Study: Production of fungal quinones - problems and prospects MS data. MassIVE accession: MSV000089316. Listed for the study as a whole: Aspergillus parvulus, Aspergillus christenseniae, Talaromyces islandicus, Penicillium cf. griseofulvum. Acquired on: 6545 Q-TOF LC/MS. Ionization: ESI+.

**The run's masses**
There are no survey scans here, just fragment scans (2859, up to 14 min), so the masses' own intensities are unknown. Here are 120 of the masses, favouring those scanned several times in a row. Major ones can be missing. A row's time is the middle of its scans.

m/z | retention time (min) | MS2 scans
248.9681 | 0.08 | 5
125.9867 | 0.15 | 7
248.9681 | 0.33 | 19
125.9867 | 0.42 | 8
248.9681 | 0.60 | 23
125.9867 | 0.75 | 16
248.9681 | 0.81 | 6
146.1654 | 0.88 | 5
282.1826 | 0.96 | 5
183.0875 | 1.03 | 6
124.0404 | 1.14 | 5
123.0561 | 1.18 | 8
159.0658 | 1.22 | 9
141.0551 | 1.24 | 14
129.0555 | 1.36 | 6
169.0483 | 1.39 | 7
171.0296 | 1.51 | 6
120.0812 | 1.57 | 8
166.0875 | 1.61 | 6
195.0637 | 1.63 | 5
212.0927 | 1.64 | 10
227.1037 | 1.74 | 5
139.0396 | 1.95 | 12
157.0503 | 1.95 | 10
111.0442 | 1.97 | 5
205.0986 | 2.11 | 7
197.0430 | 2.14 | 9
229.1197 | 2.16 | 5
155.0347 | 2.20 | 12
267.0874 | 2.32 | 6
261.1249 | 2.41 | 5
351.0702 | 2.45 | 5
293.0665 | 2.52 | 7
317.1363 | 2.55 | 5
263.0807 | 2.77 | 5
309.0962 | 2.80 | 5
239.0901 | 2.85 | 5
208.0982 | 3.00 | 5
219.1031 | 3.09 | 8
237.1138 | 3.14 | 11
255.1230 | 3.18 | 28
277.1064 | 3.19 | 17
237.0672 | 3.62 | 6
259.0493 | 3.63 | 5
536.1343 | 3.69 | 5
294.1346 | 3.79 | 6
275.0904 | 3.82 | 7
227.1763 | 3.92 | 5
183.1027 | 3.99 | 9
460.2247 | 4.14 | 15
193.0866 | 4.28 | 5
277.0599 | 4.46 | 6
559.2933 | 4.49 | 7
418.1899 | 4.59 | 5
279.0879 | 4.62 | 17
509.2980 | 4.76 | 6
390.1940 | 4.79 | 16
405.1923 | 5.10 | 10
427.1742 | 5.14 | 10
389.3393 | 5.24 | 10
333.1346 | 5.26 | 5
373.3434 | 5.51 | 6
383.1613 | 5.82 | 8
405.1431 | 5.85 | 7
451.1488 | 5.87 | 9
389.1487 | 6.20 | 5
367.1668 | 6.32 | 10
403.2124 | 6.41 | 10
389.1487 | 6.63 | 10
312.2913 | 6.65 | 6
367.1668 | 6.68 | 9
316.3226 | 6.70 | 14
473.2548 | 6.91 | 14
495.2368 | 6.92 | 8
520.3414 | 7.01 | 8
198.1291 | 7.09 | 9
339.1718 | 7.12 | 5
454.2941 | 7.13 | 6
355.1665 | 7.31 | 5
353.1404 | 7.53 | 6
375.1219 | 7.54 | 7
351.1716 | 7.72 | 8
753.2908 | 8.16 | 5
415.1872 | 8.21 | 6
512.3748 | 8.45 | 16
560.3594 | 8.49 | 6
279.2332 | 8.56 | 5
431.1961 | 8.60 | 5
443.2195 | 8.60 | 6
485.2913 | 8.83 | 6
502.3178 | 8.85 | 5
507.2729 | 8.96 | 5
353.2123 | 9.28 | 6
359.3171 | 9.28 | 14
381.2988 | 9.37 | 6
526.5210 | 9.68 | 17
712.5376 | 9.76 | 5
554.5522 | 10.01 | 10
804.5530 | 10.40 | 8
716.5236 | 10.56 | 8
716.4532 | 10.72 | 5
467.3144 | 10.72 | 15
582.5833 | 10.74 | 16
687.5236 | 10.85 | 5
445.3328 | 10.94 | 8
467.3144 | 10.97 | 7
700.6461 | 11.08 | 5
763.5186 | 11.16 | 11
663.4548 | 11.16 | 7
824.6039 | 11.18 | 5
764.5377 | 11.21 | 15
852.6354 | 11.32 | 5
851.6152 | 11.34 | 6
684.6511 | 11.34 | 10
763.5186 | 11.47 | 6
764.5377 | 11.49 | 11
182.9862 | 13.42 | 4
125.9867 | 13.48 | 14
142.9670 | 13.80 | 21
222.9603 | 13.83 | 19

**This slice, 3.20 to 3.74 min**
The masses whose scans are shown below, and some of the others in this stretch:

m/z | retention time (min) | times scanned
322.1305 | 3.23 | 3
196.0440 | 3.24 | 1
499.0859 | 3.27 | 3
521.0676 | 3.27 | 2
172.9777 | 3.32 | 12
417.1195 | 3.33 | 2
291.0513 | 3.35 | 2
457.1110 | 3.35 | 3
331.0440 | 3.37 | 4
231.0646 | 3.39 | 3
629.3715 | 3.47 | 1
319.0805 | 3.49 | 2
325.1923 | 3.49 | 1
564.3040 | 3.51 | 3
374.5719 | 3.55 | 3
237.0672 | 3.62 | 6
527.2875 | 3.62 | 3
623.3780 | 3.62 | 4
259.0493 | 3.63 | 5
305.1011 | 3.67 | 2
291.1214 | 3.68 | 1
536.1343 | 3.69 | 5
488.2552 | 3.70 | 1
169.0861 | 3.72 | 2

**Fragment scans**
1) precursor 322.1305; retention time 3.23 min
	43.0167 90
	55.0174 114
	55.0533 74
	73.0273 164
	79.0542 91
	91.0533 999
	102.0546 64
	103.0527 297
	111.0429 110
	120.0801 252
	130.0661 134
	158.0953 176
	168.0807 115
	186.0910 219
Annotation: Likely formula C16H19NO6 ([M+H]+, ion C16H20NO6+). Estimated probability 0.90.
Fragment ions: 43.0167 C2H3O+; 55.0174 C3H3O+; 55.0533 C4H7+; 73.0273 C3H5O2+; 79.0542 C6H7+; 91.0533 C7H7+; 102.0546 C4H8NO2+; 103.0527 C8H7+; 111.0429 C6H7O2+; 120.0801 C8H10N+; 158.0953 C11H12N+; 168.0807 C12H10N+; 186.0910 C12H12NO+

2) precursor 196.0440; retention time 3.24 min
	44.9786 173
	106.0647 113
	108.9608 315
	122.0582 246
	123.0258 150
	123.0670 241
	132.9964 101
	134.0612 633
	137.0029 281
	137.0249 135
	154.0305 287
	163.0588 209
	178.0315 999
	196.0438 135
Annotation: Ion formula probably C9H10NO2S+. Estimated probability 0.55.
Fragment ions: 44.9786 CHS+; 106.0647 C7H8N+; 123.0258 C7H7S+; 123.0670 C7H9NO+•; 154.0305 C7H8NOS+; 178.0315 C9H8NOS+; 196.0438 precursor

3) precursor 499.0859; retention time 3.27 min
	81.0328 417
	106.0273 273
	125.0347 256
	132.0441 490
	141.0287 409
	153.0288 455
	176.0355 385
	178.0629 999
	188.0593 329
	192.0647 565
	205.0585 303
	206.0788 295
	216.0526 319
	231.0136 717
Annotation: Unknown.

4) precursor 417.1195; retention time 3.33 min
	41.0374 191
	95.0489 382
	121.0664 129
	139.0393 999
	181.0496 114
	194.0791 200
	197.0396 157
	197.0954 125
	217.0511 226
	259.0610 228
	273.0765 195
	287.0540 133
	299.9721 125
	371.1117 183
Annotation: Likely formula C21H20O9 ([M+H]+, ion C21H21O9+). Estimated probability 0.82.
Fragment ions: 41.0374 C3H5+; 95.0489 C6H7O+; 139.0393 C7H7O3+; 181.0496 C9H9O4+; 197.0954 C14H13O+; 259.0610 C14H11O5+; 273.0765 C15H13O5+; 287.0540 C15H11O6+; 371.1117 C20H19O7+

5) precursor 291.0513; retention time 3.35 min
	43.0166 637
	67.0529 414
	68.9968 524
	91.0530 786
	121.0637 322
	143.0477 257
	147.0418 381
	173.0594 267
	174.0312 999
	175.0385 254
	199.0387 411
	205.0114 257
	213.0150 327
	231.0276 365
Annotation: Ion formula probably C14H11O7+. Estimated probability 0.84.
Fragment ions: 43.0166 C2H3O+; 68.9968 C3HO2+; 91.0530 C7H7+; 143.0477 C10H7O+; 173.0594 C11H9O2+; 174.0312 C10H6O3+•; 175.0385 C10H7O3+; 199.0387 C12H7O3+; 231.0276 C12H7O5+
Chance of each structure for C14H10O7 [M+H]+: COc1oc(C)c2c1C(=O)c1c(O)c(O)cc(O)c1C2=O (0.14); Isofuranonaphthoquinone E, COc1c(O)c(O)c2c(c1O)C(=O)c1coc(C)c1C2=O (0.10); Isofuranonaphthoquinone F, COc1c(O)c(O)c2c(c1O)C(=O)c1c(coc1C)C2=O (0.10); something else (0.66)

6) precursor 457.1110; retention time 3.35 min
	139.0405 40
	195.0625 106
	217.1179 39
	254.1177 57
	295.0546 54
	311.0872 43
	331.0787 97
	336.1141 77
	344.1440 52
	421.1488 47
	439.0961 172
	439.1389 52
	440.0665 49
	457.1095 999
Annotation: Precursor loses H2O to 439.0961, C6H10O5 to 295.0546.

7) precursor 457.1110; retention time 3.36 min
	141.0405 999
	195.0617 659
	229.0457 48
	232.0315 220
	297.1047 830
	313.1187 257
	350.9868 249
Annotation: Tentative formulas, best first: C18H21N2O12+, score 0.13.

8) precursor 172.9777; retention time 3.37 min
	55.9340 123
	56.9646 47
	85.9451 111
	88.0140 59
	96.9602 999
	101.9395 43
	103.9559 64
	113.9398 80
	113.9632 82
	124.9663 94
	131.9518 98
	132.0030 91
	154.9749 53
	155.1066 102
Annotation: Likely inorganic or metal-containing ion. Estimated probability 0.80.

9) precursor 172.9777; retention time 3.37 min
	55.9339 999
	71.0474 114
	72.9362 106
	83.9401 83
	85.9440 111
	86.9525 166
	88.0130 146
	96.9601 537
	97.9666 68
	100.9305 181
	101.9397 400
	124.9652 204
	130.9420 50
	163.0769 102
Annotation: Likely inorganic or metal-containing ion. Estimated probability 0.80.

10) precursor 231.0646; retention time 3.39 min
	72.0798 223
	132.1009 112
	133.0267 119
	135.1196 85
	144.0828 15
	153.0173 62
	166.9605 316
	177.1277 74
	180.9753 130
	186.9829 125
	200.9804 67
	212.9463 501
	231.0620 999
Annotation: Precursor loses C6H6 to 153.0173. Fragments with one fitting formula: 72.0798 C4H10N+.

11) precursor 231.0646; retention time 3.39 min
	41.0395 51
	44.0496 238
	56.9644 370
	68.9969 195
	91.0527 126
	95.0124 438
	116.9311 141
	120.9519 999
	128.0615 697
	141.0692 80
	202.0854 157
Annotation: Fragments with one fitting formula: 141.0692 C11H9+, 95.0124 C5H3O2+, 44.0496 C2H6N+, 41.0395 C3H5+.

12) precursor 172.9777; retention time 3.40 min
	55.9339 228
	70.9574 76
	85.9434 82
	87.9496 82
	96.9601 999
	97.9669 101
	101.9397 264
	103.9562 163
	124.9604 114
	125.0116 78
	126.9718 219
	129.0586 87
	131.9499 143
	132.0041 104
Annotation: Likely inorganic or metal-containing ion. Estimated probability 0.80.

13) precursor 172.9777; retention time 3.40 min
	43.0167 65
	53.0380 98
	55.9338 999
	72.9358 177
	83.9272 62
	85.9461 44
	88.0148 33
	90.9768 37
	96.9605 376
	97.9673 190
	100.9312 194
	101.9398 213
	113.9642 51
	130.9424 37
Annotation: Likely inorganic or metal-containing ion. Estimated probability 0.80.

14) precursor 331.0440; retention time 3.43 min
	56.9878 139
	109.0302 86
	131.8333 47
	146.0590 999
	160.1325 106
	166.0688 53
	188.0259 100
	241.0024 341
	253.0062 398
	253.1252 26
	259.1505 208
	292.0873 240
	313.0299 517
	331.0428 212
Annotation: Ion formula probably C14H12NaO8+. A better scan would help confirm this. Some main peaks are unassigned, so the spectrum may be mixed.

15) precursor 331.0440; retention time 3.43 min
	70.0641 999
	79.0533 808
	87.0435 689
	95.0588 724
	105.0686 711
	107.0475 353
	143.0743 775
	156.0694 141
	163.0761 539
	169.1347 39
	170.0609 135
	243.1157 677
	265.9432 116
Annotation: Fragments with one fitting formula: 87.0435 C4H7O2+, 70.0641 C4H8N+.

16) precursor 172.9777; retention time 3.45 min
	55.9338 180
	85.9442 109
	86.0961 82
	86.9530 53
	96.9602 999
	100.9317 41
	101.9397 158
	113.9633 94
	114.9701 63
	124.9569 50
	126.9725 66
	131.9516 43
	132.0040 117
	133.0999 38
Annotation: Likely inorganic or metal-containing ion. Estimated probability 0.80.

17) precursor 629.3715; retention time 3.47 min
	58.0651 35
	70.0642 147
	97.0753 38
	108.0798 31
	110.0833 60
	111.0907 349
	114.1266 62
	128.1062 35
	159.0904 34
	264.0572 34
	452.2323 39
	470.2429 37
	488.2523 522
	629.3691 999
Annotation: Fragments with one fitting formula: 114.1266 C7H16N+, 97.0753 C5H9N2+, 70.0642 C4H8N+, 58.0651 C3H8N+.

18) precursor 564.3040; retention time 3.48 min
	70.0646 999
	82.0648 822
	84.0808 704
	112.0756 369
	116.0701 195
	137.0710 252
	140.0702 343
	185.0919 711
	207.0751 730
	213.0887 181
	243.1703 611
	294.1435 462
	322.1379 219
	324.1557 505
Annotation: Tentatively CCC(C)C1NC(=O)C2CCCCN2C(=O)C2CCCN2C(=O)CC(C(=O)O)NC(=O)C2CC(CCN2)OC1=O or a related isomer (C27H41N5O8, [M+H]+). Estimated probability 0.50.
Fragment ions: 70.0646 C4H8N+; 82.0648 C5H8N+; 84.0808 C5H10N+; 112.0756 C6H10NO+; 116.0701 C5H10NO2+; 137.0710 C7H9N2O+; 140.0702 C7H10NO2+; 185.0919 C8H13N2O3+; 207.0751 C10H11N2O3+; 243.1703 C12H23N2O3+; 294.1435 C14H20N3O4+; 322.1379 C15H20N3O5+
Chance of each structure for C27H41N5O8 [M+H]+: CCC(C)C1NC(=O)C2CCCCN2C(=O)C2CCCN2C(=O)CC(C(=O)O)NC(=O)C2CC(CCN2)OC1=O (0.23); something else (0.77)

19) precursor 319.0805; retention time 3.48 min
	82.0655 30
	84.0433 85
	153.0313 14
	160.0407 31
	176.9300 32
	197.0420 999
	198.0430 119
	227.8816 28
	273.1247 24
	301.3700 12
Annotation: Unassigned.

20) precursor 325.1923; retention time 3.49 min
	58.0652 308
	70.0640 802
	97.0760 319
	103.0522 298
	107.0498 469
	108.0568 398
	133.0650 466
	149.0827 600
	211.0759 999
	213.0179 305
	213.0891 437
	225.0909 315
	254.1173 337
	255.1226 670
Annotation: Ion formula probably C20H25N2O2+. Estimated probability 0.56.
Fragment ions: 58.0652 C3H8N+; 70.0640 C4H8N+; 97.0760 C5H9N2+; 107.0498 C7H7O+; 108.0568 C7H8O+•; 133.0650 C9H9O+; 149.0827 C9H11NO+•; 211.0759 C14H11O2+; 213.0891 C14H13O2+; 225.0909 C15H13O2+; 254.1173 C16H16NO2+; 255.1226 C16H17NO2+•

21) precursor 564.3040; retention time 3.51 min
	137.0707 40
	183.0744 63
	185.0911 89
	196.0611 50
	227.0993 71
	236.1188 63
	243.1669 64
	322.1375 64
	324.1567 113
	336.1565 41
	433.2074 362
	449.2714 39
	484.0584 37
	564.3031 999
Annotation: Likely formula C27H41N5O8 ([M+H]+, ion C27H42N5O8+). A better scan would help confirm this. Estimated probability 0.87.
Fragment ions: 137.0707 C7H9N2O+; 185.0911 C8H13N2O3+; 322.1375 C15H20N3O5+; 564.3031 precursor
Chance of each structure for C27H41N5O8 [M+H]+: CCC(C)C1NC(=O)C2CCCCN2C(=O)C2CCCN2C(=O)CC(C(=O)O)NC(=O)C2CC(CCN2)OC1=O (0.19); something else (0.81)

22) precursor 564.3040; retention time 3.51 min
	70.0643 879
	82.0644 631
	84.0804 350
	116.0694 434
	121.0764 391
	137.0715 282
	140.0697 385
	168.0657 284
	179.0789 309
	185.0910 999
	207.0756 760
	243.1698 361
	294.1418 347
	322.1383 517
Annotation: Tentatively CCC(C)C1NC(=O)C2CCCCN2C(=O)C2CCCN2C(=O)CC(C(=O)O)NC(=O)C2CC(CCN2)OC1=O or a related isomer (C27H41N5O8, [M+H]+). Estimated probability 0.50.
Fragment ions: 70.0643 C4H8N+; 82.0644 C5H8N+; 84.0804 C5H10N+; 116.0694 C5H10NO2+; 121.0764 C7H9N2+; 137.0715 C7H9N2O+; 140.0697 C7H10NO2+; 168.0657 C8H10NO3+; 185.0910 C8H13N2O3+; 207.0756 C10H11N2O3+; 243.1698 C12H23N2O3+; 322.1383 C15H20N3O5+
Chance of each structure for C27H41N5O8 [M+H]+: CCC(C)C1NC(=O)C2CCCCN2C(=O)C2CCCN2C(=O)CC(C(=O)O)NC(=O)C2CC(CCN2)OC1=O (0.23); something else (0.77)

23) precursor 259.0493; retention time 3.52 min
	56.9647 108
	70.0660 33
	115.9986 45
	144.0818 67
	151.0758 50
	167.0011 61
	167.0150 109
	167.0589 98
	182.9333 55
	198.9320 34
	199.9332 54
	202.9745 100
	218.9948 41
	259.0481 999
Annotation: Composition C14H8N2NaO2+; not identified further. Another ion of the same compound would help confirm this.

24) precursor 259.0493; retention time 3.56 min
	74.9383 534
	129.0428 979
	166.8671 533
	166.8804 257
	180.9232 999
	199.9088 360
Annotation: Composition C14H8N2NaO2+; not identified further. Another ion of the same compound would help confirm this. Some main peaks are unassigned, so the spectrum may be mixed.

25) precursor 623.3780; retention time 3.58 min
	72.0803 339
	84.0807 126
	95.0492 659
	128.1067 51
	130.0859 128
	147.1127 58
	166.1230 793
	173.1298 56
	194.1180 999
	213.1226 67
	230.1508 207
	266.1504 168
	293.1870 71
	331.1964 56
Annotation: Ion formula probably C30H51N6O8+. Estimated probability 0.54.
Fragment ions: 72.0803 C4H10N+; 84.0807 C5H10N+; 95.0492 C6H7O+; 128.1067 C7H14NO+; 130.0859 C6H12NO2+; 147.1127 C6H15N2O2+; 166.1230 C10H16NO+; 194.1180 C11H16NO2+; 213.1226 C10H17N2O3+; 331.1964 C14H27N4O5+

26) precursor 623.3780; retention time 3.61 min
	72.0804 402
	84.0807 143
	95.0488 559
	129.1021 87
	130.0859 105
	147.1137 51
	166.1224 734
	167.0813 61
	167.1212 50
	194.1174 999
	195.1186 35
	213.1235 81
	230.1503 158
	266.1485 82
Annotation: Ion formula probably C30H51N6O8+. Estimated probability 0.54.
Fragment ions: 72.0804 C4H10N+; 84.0807 C5H10N+; 95.0488 C6H7O+; 129.1021 C6H13N2O+; 130.0859 C6H12NO2+; 166.1224 C10H16NO+; 167.0813 C8H11N2O2+; 194.1174 C11H16NO2+; 213.1235 C10H17N2O3+; 230.1503 C10H20N3O3+; 266.1485 C13H20N3O3+

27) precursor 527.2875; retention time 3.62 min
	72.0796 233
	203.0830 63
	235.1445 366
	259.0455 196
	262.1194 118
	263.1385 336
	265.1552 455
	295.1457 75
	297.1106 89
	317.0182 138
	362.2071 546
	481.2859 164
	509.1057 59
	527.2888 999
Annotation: Tentatively Bilaid C, CC(C)C(NC(=O)C(N)Cc1ccc(O)cc1)C(=O)NC(C(=O)NC(Cc1ccccc1)C(=O)O)C(C)C or a related isomer (C28H38N4O6, [M+H]+). Estimated probability 0.51. Class: Carboxylic acids and derivatives. A better scan would help confirm this.
Fragment ions: 72.0796 C4H10N+; 235.1445 C13H19N2O2+; 259.0455 C11H7N4O4+; 263.1385 C14H19N2O3+; 265.1552 C14H21N2O3+; 297.1106 C18H17O4+; 362.2071 C19H28N3O4+; 527.2888 precursor

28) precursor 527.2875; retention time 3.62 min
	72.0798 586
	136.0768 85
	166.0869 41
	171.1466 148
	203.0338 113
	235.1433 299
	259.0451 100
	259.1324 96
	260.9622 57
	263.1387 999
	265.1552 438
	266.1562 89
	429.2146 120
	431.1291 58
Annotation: Tentatively Bilaid C, CC(C)C(NC(=O)C(N)Cc1ccc(O)cc1)C(=O)NC(C(=O)NC(Cc1ccccc1)C(=O)O)C(C)C or a related isomer (C28H38N4O6, [M+H]+). Estimated probability 0.54.
Fragment ions: 72.0798 C4H10N+; 166.0869 C9H12NO2+; 235.1433 C13H19N2O2+; 259.0451 C11H7N4O4+; 259.1324 C16H19O3+; 263.1387 C14H19N2O3+; 265.1552 C14H21N2O3+

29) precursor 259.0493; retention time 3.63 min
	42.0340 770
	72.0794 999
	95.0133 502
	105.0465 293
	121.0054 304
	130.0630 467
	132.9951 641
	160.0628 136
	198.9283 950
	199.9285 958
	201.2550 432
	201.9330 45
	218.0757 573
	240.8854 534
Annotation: Composition C14H8N2NaO2+; not identified further. Another ion of the same compound would help confirm this. Some main peaks are unassigned, so the spectrum may be mixed.

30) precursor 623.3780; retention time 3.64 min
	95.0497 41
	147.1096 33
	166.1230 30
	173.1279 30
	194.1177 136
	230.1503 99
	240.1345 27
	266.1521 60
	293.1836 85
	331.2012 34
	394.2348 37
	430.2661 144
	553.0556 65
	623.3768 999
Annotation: Fragments with one fitting formula: 166.1230 C10H16NO+, 95.0497 C6H7O+.

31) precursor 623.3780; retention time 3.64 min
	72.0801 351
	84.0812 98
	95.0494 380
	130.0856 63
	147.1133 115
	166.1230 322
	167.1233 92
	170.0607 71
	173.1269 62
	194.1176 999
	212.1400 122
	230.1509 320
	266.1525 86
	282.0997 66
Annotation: Ion formula probably C30H51N6O8+. Estimated probability 0.54.
Fragment ions: 72.0801 C4H10N+; 84.0812 C5H10N+; 95.0494 C6H7O+; 130.0856 C6H12NO2+; 147.1133 C6H15N2O2+; 166.1230 C10H16NO+; 170.0607 C11H8NO+; 173.1269 C8H17N2O2+; 194.1176 C11H16NO2+; 266.1525 C18H20NO+

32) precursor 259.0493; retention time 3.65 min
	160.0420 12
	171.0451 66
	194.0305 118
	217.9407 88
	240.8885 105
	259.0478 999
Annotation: Composition C14H8N2NaO2+; not identified further. Another ion of the same compound would help confirm this.

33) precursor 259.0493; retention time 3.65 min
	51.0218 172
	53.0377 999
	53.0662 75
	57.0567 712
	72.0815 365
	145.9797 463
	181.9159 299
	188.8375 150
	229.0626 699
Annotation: Composition C14H8N2NaO2+; not identified further. Another ion of the same compound would help confirm this. Some main peaks are unassigned, so the spectrum may be mixed.

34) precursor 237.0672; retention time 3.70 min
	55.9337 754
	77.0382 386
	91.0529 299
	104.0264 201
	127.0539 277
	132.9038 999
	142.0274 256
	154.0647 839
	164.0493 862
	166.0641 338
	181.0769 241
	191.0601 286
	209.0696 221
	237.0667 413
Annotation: Likely formula C14H8N2O2 ([M+H]+, ion C14H9N2O2+). Estimated probability 0.78.
Fragment ions: 77.0382 C6H5+; 104.0264 C7H4O+•; 127.0539 C10H7+; 154.0647 C11H8N+; 166.0641 C12H8N+; 191.0601 C13H7N2+; 209.0696 C13H9N2O+; 237.0667 precursor

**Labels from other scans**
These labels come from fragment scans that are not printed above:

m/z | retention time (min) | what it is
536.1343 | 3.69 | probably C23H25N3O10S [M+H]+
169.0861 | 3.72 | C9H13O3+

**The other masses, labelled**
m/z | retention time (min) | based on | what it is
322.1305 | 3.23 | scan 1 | probably C16H19NO6 [M+H]+
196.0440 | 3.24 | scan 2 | tentatively C9H10NO2S+
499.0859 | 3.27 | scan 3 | not assigned
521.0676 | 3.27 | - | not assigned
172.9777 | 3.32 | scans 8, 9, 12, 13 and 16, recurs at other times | probably an inorganic or metal-containing ion (perhaps background, or a peak's tail)
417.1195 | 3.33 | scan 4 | probably C21H20O9 [M+H]+
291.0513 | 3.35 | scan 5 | tentatively C14H11O7+
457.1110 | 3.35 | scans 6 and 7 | not assigned
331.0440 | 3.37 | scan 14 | tentatively C14H12NaO8+ (the spectrum may be mixed)
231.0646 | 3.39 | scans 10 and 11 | not assigned
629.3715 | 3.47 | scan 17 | not assigned
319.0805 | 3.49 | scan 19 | not assigned
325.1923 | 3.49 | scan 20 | tentatively C20H25N2O2+
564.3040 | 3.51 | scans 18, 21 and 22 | tentatively CCC(C)C1NC(=O)C2CCCCN2C(=O)C2CCCN2C(=O)CC(C(=O)O)NC(=O)C2CC(CCN2)OC1=O or an isomer, C27H41N5O8 [M+H]+
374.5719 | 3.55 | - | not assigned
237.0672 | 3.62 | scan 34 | probably C14H8N2O2 [M+H]+
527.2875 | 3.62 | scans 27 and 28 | tentatively Bilaid C or an isomer, C28H38N4O6 [M+H]+
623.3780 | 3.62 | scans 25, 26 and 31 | tentatively C30H51N6O8+
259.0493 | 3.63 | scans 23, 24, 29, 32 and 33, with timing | probably [M+Na]+ of the molecule that gives 237.0672 (C14H8N2O2)
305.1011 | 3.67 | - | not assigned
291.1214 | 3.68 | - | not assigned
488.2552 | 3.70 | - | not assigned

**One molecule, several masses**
- At 3.62 min, 2 masses probably come from one molecule, C14H8N2O2: 237.0672 [M+H]+ and 259.0493 [M+Na]+.